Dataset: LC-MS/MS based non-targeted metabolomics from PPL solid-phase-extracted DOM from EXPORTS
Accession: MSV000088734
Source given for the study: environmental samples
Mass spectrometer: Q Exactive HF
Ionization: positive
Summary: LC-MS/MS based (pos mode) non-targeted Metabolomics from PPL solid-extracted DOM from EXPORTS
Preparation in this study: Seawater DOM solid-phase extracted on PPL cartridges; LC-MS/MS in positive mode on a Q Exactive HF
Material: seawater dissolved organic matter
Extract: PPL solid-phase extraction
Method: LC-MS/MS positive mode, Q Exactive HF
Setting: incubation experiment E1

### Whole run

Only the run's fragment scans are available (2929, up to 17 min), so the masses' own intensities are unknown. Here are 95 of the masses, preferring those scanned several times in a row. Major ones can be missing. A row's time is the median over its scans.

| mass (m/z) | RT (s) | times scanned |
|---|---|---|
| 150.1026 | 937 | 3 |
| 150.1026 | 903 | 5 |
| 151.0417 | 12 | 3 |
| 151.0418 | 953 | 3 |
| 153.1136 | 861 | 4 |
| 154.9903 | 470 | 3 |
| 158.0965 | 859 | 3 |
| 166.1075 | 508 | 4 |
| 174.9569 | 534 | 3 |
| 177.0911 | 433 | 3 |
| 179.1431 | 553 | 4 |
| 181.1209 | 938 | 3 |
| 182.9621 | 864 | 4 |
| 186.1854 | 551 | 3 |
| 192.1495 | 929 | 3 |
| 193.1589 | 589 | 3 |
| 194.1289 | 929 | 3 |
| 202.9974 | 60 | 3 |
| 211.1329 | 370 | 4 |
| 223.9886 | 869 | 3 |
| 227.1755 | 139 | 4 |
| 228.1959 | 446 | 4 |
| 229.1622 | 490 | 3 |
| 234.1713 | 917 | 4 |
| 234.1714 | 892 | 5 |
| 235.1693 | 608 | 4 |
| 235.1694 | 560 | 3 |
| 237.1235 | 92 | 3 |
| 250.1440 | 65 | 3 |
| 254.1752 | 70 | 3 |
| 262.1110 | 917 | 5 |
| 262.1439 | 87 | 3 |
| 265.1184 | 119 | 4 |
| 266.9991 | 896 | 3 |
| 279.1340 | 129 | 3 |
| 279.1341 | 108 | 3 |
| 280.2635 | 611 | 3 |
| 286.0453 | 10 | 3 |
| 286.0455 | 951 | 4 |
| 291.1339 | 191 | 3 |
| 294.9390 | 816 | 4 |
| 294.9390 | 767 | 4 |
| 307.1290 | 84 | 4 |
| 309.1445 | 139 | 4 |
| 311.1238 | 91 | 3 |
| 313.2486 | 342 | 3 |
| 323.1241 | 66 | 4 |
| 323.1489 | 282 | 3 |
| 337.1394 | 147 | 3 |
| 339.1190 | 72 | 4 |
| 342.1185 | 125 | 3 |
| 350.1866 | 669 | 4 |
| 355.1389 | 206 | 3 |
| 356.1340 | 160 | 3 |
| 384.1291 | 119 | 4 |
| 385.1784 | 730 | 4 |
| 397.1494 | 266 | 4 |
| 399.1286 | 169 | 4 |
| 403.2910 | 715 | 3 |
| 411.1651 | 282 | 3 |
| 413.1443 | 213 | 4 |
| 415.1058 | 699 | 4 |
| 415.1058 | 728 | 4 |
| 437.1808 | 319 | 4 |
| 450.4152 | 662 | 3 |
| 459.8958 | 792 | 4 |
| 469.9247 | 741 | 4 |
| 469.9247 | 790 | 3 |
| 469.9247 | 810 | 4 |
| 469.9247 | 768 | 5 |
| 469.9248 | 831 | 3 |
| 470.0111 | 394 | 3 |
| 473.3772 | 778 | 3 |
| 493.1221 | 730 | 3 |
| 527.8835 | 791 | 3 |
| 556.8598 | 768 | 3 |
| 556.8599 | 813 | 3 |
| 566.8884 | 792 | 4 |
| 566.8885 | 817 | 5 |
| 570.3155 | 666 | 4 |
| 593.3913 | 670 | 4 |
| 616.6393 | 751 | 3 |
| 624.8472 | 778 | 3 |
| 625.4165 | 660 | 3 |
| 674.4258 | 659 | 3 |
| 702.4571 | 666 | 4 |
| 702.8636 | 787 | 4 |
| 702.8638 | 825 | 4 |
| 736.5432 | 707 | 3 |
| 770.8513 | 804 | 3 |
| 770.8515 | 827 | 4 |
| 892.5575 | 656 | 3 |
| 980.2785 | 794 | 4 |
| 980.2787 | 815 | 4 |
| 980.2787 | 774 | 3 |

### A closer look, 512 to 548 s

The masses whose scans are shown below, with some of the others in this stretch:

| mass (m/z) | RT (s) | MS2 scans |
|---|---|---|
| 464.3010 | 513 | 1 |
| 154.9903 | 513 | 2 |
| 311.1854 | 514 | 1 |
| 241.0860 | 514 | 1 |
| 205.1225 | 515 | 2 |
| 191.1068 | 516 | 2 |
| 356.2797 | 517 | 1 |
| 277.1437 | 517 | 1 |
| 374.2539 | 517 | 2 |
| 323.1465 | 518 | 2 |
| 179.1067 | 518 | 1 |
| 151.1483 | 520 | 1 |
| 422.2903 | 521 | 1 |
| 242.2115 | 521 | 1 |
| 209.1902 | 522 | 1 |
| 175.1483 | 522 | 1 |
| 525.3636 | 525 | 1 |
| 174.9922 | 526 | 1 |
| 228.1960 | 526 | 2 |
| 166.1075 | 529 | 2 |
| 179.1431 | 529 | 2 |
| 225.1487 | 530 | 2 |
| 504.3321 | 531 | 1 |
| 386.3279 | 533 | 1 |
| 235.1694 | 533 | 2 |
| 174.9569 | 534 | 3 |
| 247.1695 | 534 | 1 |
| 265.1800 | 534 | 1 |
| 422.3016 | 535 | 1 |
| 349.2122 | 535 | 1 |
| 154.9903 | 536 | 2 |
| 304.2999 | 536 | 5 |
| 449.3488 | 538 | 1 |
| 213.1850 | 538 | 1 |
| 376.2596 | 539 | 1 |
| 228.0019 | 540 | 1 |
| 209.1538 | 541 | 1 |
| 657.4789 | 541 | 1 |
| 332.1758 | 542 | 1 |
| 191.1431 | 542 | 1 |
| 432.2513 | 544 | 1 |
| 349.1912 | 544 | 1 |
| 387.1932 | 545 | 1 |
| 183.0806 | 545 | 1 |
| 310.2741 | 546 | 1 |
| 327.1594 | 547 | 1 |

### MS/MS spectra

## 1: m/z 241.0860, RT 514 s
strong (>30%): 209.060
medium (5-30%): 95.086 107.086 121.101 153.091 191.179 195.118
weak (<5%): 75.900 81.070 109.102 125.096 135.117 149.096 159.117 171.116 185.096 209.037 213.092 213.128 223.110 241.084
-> Likely formula C15H12O3 ([M+H]+, ion C15H13O3+).
Peak formulas, by exact mass: 185.096 C13H13O+ loss of C2O2; 209.060 C14H9O2+ loss of CH4O; 241.084 precursor
Candidates for C15H12O3 [M+H]+, with the chance of each: Methyl 2-benzoylbenzoate, COC(=O)c1ccccc1C(=O)c1ccccc1: 15%; none of these: 85%

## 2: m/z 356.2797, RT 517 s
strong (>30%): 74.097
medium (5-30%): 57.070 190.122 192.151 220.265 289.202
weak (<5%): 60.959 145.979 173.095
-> Tentative composition C20H38NO4+.
Peak formulas, by exact mass: 57.070 C4H9+

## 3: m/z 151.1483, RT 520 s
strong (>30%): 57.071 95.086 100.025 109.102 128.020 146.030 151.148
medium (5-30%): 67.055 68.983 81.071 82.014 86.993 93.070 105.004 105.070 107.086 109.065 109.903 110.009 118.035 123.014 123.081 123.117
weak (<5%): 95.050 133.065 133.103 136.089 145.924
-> The ion is C11H19+.

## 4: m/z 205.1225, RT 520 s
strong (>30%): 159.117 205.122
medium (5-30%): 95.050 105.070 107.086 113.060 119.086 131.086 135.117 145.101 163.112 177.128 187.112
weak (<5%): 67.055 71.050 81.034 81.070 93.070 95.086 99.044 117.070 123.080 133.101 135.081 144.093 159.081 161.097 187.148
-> The ion is C13H17O2+.
Peak formulas, by exact mass: 67.055 C5H7+ loss of C8H10O2; 71.050 C4H7O+ loss of C9H10O; 81.034 C5H5O+ loss of C8H12O; 81.070 C6H9+ loss of C7H8O2; 93.070 C7H9+ loss of C6H8O2; 95.050 C6H7O+ loss of C7H10O; 95.086 C7H11+ loss of C6H6O2; 99.044 C5H7O2+ loss of C8H10; 105.070 C8H9+ loss of C5H8O2; 107.086 C8H11+ loss of C5H6O2; 113.060 C6H9O2+ loss of C7H8; 117.070 C9H9+ loss of C4H8O2; 119.086 C9H11+ loss of C4H6O2; 123.080 C8H11O+ loss of C5H6O; 131.086 C10H11+ loss of C3H6O2; 133.101 C10H13+ loss of C3H4O2; 135.081 C9H11O+ loss of C4H6O; 135.117 C10H15+ loss of C3H2O2; 144.093 C11H12+•; 145.101 C11H13+ loss of C2H4O2; 159.081 C11H11O+ loss of C2H6O; 159.117 C12H15+ loss of CH2O2; 161.097 C11H13O+ loss of C2H4O; 163.112 C11H15O+ loss of C2H2O; 177.128 C12H17O+ loss of CO; 187.112 C13H15O+ loss of H2O; 205.122 precursor

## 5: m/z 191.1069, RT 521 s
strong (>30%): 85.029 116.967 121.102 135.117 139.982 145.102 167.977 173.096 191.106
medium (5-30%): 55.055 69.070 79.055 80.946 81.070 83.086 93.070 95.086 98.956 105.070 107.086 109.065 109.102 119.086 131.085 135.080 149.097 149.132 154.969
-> The ion is C12H15O2+.
Peak formulas, by exact mass: 55.055 C4H7+ loss of C8H8O2; 69.070 C5H9+ loss of C7H6O2; 79.055 C6H7+ loss of C6H8O2; 81.070 C6H9+ loss of C6H6O2; 83.086 C6H11+ loss of C6H4O2; 85.029 C4H5O2+ loss of C8H10; 93.070 C7H9+ loss of C5H6O2; 95.086 C7H11+ loss of C5H4O2; 105.070 C8H9+ loss of C4H6O2; 107.086 C8H11+ loss of C4H4O2; 109.065 C7H9O+ loss of C5H6O; 109.102 C8H13+ loss of C4H2O2; 119.086 C9H11+ loss of C3H4O2; 121.102 C9H13+ loss of C3H2O2; 131.085 C10H11+ loss of C2H4O2; 135.080 C9H11O+ loss of C3H4O; 135.117 C10H15+ loss of C2O2; 145.102 C11H13+ loss of CH2O2; 149.097 C10H13O+ loss of C2H2O; 173.096 C12H13O+ loss of H2O; 191.106 precursor

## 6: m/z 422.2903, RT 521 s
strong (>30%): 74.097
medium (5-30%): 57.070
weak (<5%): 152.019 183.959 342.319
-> The ion is C24H40NO5+.
Peak formulas, by exact mass: 57.070 C4H9+; 74.097 C4H12N+

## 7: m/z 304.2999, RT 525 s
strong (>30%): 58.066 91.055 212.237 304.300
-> [M]+ of C21H38N: Benzododecinium, CCCCCCCCCCCC[N+](C)(C)Cc1ccccc1, or an isomer much like it.
Peak formulas, by exact mass: 58.066 C3H8N+; 91.055 C7H7+; 212.237 C14H30N+ loss of C7H8; 304.300 precursor

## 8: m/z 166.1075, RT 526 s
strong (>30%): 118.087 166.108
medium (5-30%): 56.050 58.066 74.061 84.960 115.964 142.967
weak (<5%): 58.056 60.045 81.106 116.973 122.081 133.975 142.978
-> The ion is C6H16NO4+.
Peak formulas, by exact mass: 56.050 C3H6N+; 58.066 C3H8N+ loss of C3H8O4; 74.061 C3H8NO+ loss of C3H8O3; 118.087 C5H12NO2+ loss of CH4O2; 122.081 C4H12NO3+ loss of C2H4O; 166.108 precursor
Candidates for C6H15NO4 [M+H]+, with the chance of each: 2-hydroxy-N,N-bis(2-hydroxyethyl)ethanamine oxide, [O-][N+](CCO)(CCO)CCO: 48%; none of these: 52%

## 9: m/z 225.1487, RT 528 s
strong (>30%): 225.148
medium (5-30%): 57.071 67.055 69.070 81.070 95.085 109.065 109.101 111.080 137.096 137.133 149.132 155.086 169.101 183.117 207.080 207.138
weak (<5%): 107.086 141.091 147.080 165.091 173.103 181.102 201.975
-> Likely formula C13H20O3 ([M+H]+, ion C13H21O3+).
Peak formulas, by exact mass: 57.071 C4H9+ loss of C9H12O3; 67.055 C5H7+ loss of C8H14O3; 69.070 C5H9+ loss of C8H12O3; 81.070 C6H9+ loss of C7H12O3; 95.085 C7H11+ loss of C6H10O3; 107.086 C8H11+ loss of C5H10O3; 109.065 C7H9O+ loss of C6H12O2; 109.101 C8H13+ loss of C5H8O3; 111.080 C7H11O+ loss of C6H10O2; 137.096 C9H13O+ loss of C4H8O2; 137.133 C10H17+ loss of C3H4O3; 141.091 C8H13O2+ loss of C5H8O; 147.080 C10H11O+; 149.132 C11H17+ loss of C2H4O3; 155.086 C12H11+; 165.091 C10H13O2+ loss of C3H8O; 207.138 C13H19O2+ loss of H2O; 225.148 precursor
Candidates for C13H20O3 [M+H]+, with the chance of each: Furfuryl octanoate, CCCCCCCC(=O)OCc1ccco1: 41%; none of these: 59%

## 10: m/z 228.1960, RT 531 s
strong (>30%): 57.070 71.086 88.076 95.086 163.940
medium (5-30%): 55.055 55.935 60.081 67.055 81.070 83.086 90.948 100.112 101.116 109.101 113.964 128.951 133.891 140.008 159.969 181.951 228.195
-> The ion is C13H26NO2+.
Peak formulas, by exact mass: 55.055 C4H7+ loss of C9H19NO2; 57.070 C4H9+ loss of C9H17NO2; 60.081 C3H10N+ loss of C10H16O2; 67.055 C5H7+ loss of C8H19NO2; 71.086 C5H11+ loss of C8H15NO2; 81.070 C6H9+ loss of C7H17NO2; 83.086 C6H11+ loss of C7H15NO2; 88.076 C4H10NO+ loss of C9H16O; 95.086 C7H11+ loss of C6H15NO2; 100.112 C6H14N+ loss of C7H12O2; 109.101 C8H13+ loss of C5H13NO2; 228.195 precursor
Candidates for C13H25NO2 [M+H]+, with the chance of each: 4-Nonanoylmorpholine, CCCCCCCCC(=O)N1CCOCC1: 10%; none of these: 90%

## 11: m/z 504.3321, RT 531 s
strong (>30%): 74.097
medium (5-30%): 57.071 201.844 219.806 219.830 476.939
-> Tentative composition C29H46NO6+.
Peak formulas, by exact mass: 57.071 C4H9+; 74.097 C4H12N+

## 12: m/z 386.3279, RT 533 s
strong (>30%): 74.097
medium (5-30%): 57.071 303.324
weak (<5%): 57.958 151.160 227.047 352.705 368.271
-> The ion is C22H44NO4+.
Peak formulas, by exact mass: 57.071 C4H9+; 74.097 C4H12N+

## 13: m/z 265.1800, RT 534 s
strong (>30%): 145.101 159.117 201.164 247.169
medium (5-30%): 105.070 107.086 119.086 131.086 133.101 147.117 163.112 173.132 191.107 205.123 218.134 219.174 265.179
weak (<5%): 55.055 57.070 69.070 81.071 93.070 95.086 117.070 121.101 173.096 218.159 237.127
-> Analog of parthenolide (C=C1C(=O)OC2C1CCC(C)=CCCC1(C)OC21); mass difference +16.0313, +CH4. 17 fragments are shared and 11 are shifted. That gives C16H24O3 ([M+H]+). The formula is firmer than the structure.
Peak formulas, by exact mass: 69.070 C5H9+ loss of C11H16O3; 81.071 C6H9+ loss of C10H16O3; 93.070 C7H9+ loss of C9H16O3; 95.086 C7H11+ loss of C9H14O3; 105.070 C8H9+ loss of C8H16O3; 107.086 C8H11+ loss of C8H14O3; 117.070 C9H9+ loss of C7H16O3; 119.086 C9H11+ loss of C7H14O3; 121.101 C9H13+ loss of C7H12O3; 131.086 C10H11+ loss of C6H14O3; 133.101 C10H13+ loss of C6H12O3; 145.101 C11H13+ loss of C5H12O3; 147.117 C11H15+ loss of C5H10O3; 159.117 C12H15+ loss of C4H10O3; 163.112 C11H15O+ loss of C5H10O2; 191.107 C12H15O2+ loss of C4H10O; 201.164 C15H21+ loss of CH2O2 + H2O; 205.123 C13H17O2+ loss of C3H8O; 219.174 C15H23O+ loss of CH2O2; 247.169 C16H23O2+ loss of H2O; 265.179 precursor

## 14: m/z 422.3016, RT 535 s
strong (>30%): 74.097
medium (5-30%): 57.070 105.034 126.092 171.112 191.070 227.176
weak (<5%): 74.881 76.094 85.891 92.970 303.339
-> Level 4: C23H39N3O4 | [M+H]+.
Peak formulas, by exact mass: 57.070 C4H9+; 74.097 C4H12N+; 105.034 C7H5O+; 126.092 C7H12NO+; 191.070 C11H11O3+; 227.176 C12H23N2O2+ loss of C11H17NO2

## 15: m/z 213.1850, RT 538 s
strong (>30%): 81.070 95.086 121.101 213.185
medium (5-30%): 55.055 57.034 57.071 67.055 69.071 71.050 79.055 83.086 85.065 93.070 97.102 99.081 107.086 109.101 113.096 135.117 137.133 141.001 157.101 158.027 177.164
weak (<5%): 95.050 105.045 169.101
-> Likely formula C13H24O2 ([M+H]+, ion C13H25O2+).
Peak formulas, by exact mass: 55.055 C4H7+ loss of C9H18O2; 57.034 C3H5O+ loss of C10H20O; 57.071 C4H9+ loss of C9H16O2; 67.055 C5H7+ loss of C8H18O2; 69.071 C5H9+ loss of C8H16O2; 71.050 C4H7O+ loss of C9H18O; 79.055 C6H7+; 81.070 C6H9+ loss of C7H16O2; 83.086 C6H11+ loss of C7H14O2; 85.065 C5H9O+ loss of C8H16O; 93.070 C7H9+; 95.050 C6H7O+; 95.086 C7H11+ loss of C6H14O2; 97.102 C7H13+ loss of C6H12O2; 99.081 C6H11O+ loss of C7H14O; 107.086 C8H11+; 109.101 C8H13+ loss of C5H12O2; 113.096 C7H13O+ loss of C6H12O; 135.117 C10H15+; 137.133 C10H17+ loss of C3H8O2; 177.164 C13H21+ loss of 2 H2O; 213.185 precursor

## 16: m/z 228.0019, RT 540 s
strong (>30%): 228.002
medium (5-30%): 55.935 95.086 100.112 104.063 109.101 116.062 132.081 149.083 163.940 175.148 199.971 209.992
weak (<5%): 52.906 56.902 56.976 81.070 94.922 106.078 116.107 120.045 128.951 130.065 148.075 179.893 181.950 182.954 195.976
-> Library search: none. Tentative formulas, best first: C9H11BrNO+, score 0.90. Top candidate: [M+H]+ of C9H10BrNO. Assuming C9H11BrNO+: fragment formulas: 209.992 C9H9BrN+, 199.971 C7H7BrNO+, 195.976 C8H7BrN+, 148.075 C9H10NO+, 132.081 C9H10N+, 130.065 C9H8N+, 120.045 C7H6NO+, 95.086 C7H11+, 81.070 C6H9+. Precursor loses H2O to 209.992, C2H4 to 199.971, CH4O to 195.976.

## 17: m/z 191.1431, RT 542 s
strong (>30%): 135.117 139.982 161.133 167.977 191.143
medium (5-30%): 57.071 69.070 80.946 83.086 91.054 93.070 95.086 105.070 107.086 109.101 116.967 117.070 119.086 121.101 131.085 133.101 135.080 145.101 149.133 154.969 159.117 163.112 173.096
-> The ion is C13H19O+. Possibly formed in the source.
Peak formulas, by exact mass: 57.071 C4H9+ loss of C9H10O; 69.070 C5H9+ loss of C8H10O; 83.086 C6H11+ loss of C7H8O; 91.054 C7H7+ loss of C6H12O; 93.070 C7H9+ loss of C6H10O; 95.086 C7H11+ loss of C6H8O; 105.070 C8H9+ loss of C5H10O; 107.086 C8H11+ loss of C5H8O; 109.101 C8H13+ loss of C5H6O; 117.070 C9H9+ loss of C4H10O; 119.086 C9H11+ loss of C4H8O; 121.101 C9H13+ loss of C4H6O; 131.085 C10H11+ loss of C3H8O; 133.101 C10H13+ loss of C3H6O; 135.080 C9H11O+ loss of C4H8; 135.117 C10H15+ loss of C3H4O; 145.101 C11H13+ loss of C2H6O; 149.133 C11H17+ loss of C2H2O; 159.117 C12H15+ loss of CH4O; 161.133 C12H17+ loss of CH2O; 163.112 C11H15O+ loss of C2H4; 191.143 precursor

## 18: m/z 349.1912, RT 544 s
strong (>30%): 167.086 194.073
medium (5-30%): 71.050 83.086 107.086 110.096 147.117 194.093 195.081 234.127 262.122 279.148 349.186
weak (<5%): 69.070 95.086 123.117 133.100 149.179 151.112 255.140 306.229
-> The ion is C22H25N2O2+.
Peak formulas, by exact mass: 71.050 C4H7O+; 83.086 C6H11+; 107.086 C8H11+; 110.096 C7H12N+; 147.117 C11H15+; 167.086 C13H11+ loss of C9H14N2O2; 194.073 C14H10O+•; 195.081 C14H11O+ loss of C8H14N2O; 262.122 C18H16NO+ loss of C4H9NO

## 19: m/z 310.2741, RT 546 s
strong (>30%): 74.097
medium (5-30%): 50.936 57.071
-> The ion is C19H36NO2+.
Peak formulas, by exact mass: 57.071 C4H9+; 74.097 C4H12N+

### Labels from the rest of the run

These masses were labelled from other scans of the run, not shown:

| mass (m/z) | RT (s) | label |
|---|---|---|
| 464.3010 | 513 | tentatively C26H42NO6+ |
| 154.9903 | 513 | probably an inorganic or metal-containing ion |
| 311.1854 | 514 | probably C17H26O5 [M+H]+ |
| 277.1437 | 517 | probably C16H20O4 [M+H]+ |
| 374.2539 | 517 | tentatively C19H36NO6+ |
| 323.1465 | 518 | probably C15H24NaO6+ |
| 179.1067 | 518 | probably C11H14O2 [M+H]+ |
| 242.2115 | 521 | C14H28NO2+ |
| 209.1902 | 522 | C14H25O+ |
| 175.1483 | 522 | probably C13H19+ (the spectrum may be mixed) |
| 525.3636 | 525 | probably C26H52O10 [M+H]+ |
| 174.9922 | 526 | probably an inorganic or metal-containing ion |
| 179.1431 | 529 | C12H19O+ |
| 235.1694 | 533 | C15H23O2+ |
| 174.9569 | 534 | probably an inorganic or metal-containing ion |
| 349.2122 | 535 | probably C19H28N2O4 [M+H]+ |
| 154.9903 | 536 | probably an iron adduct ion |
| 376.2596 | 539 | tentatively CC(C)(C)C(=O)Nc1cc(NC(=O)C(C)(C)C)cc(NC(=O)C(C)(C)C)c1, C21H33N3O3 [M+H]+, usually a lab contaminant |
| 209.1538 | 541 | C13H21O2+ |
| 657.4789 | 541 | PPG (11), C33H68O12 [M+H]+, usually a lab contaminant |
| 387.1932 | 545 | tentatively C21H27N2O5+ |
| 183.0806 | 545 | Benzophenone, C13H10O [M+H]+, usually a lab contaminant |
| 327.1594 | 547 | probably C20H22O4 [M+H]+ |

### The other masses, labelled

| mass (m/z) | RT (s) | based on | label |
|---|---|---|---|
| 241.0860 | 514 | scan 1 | probably C15H12O3 [M+H]+ |
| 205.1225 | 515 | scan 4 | C13H17O2+ |
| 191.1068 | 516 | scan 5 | C12H15O2+ |
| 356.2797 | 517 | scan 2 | tentatively C20H38NO4+ |
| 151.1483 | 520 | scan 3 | probably C11H19+ |
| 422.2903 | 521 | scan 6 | C24H40NO5+ |
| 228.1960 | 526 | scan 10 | C13H26NO2+ |
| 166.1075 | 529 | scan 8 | C6H16NO4+ |
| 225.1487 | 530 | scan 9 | probably C13H20O3 [M+H]+ |
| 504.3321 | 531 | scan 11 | tentatively C29H46NO6+ |
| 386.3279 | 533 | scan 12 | C22H44NO4+ |
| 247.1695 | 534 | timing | probably [M+H-H2O]+ of the molecule that gives 265.1800 (C16H24O3) |
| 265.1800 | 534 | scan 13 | probably C16H24O3 [M+H]+ |
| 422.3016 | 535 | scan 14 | probably C23H39N3O4 [M+H]+ |
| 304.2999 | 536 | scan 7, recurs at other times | Benzododecinium or an isomer, C21H38N [M]+, usually a lab contaminant (perhaps background, or a peak's tail) |
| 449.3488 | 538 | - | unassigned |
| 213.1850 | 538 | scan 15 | probably C13H24O2 [M+H]+ |
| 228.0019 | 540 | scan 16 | unassigned |
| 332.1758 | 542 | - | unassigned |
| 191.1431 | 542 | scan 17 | C13H19O+ |
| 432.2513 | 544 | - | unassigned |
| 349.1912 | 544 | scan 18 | C22H25N2O2+ |
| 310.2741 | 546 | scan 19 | C19H36NO2+ |

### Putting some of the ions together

- At 534 s, 2 masses probably come from one molecule, C16H24O3: 265.1800 [M+H]+ and 247.1695 [M+H-H2O]+.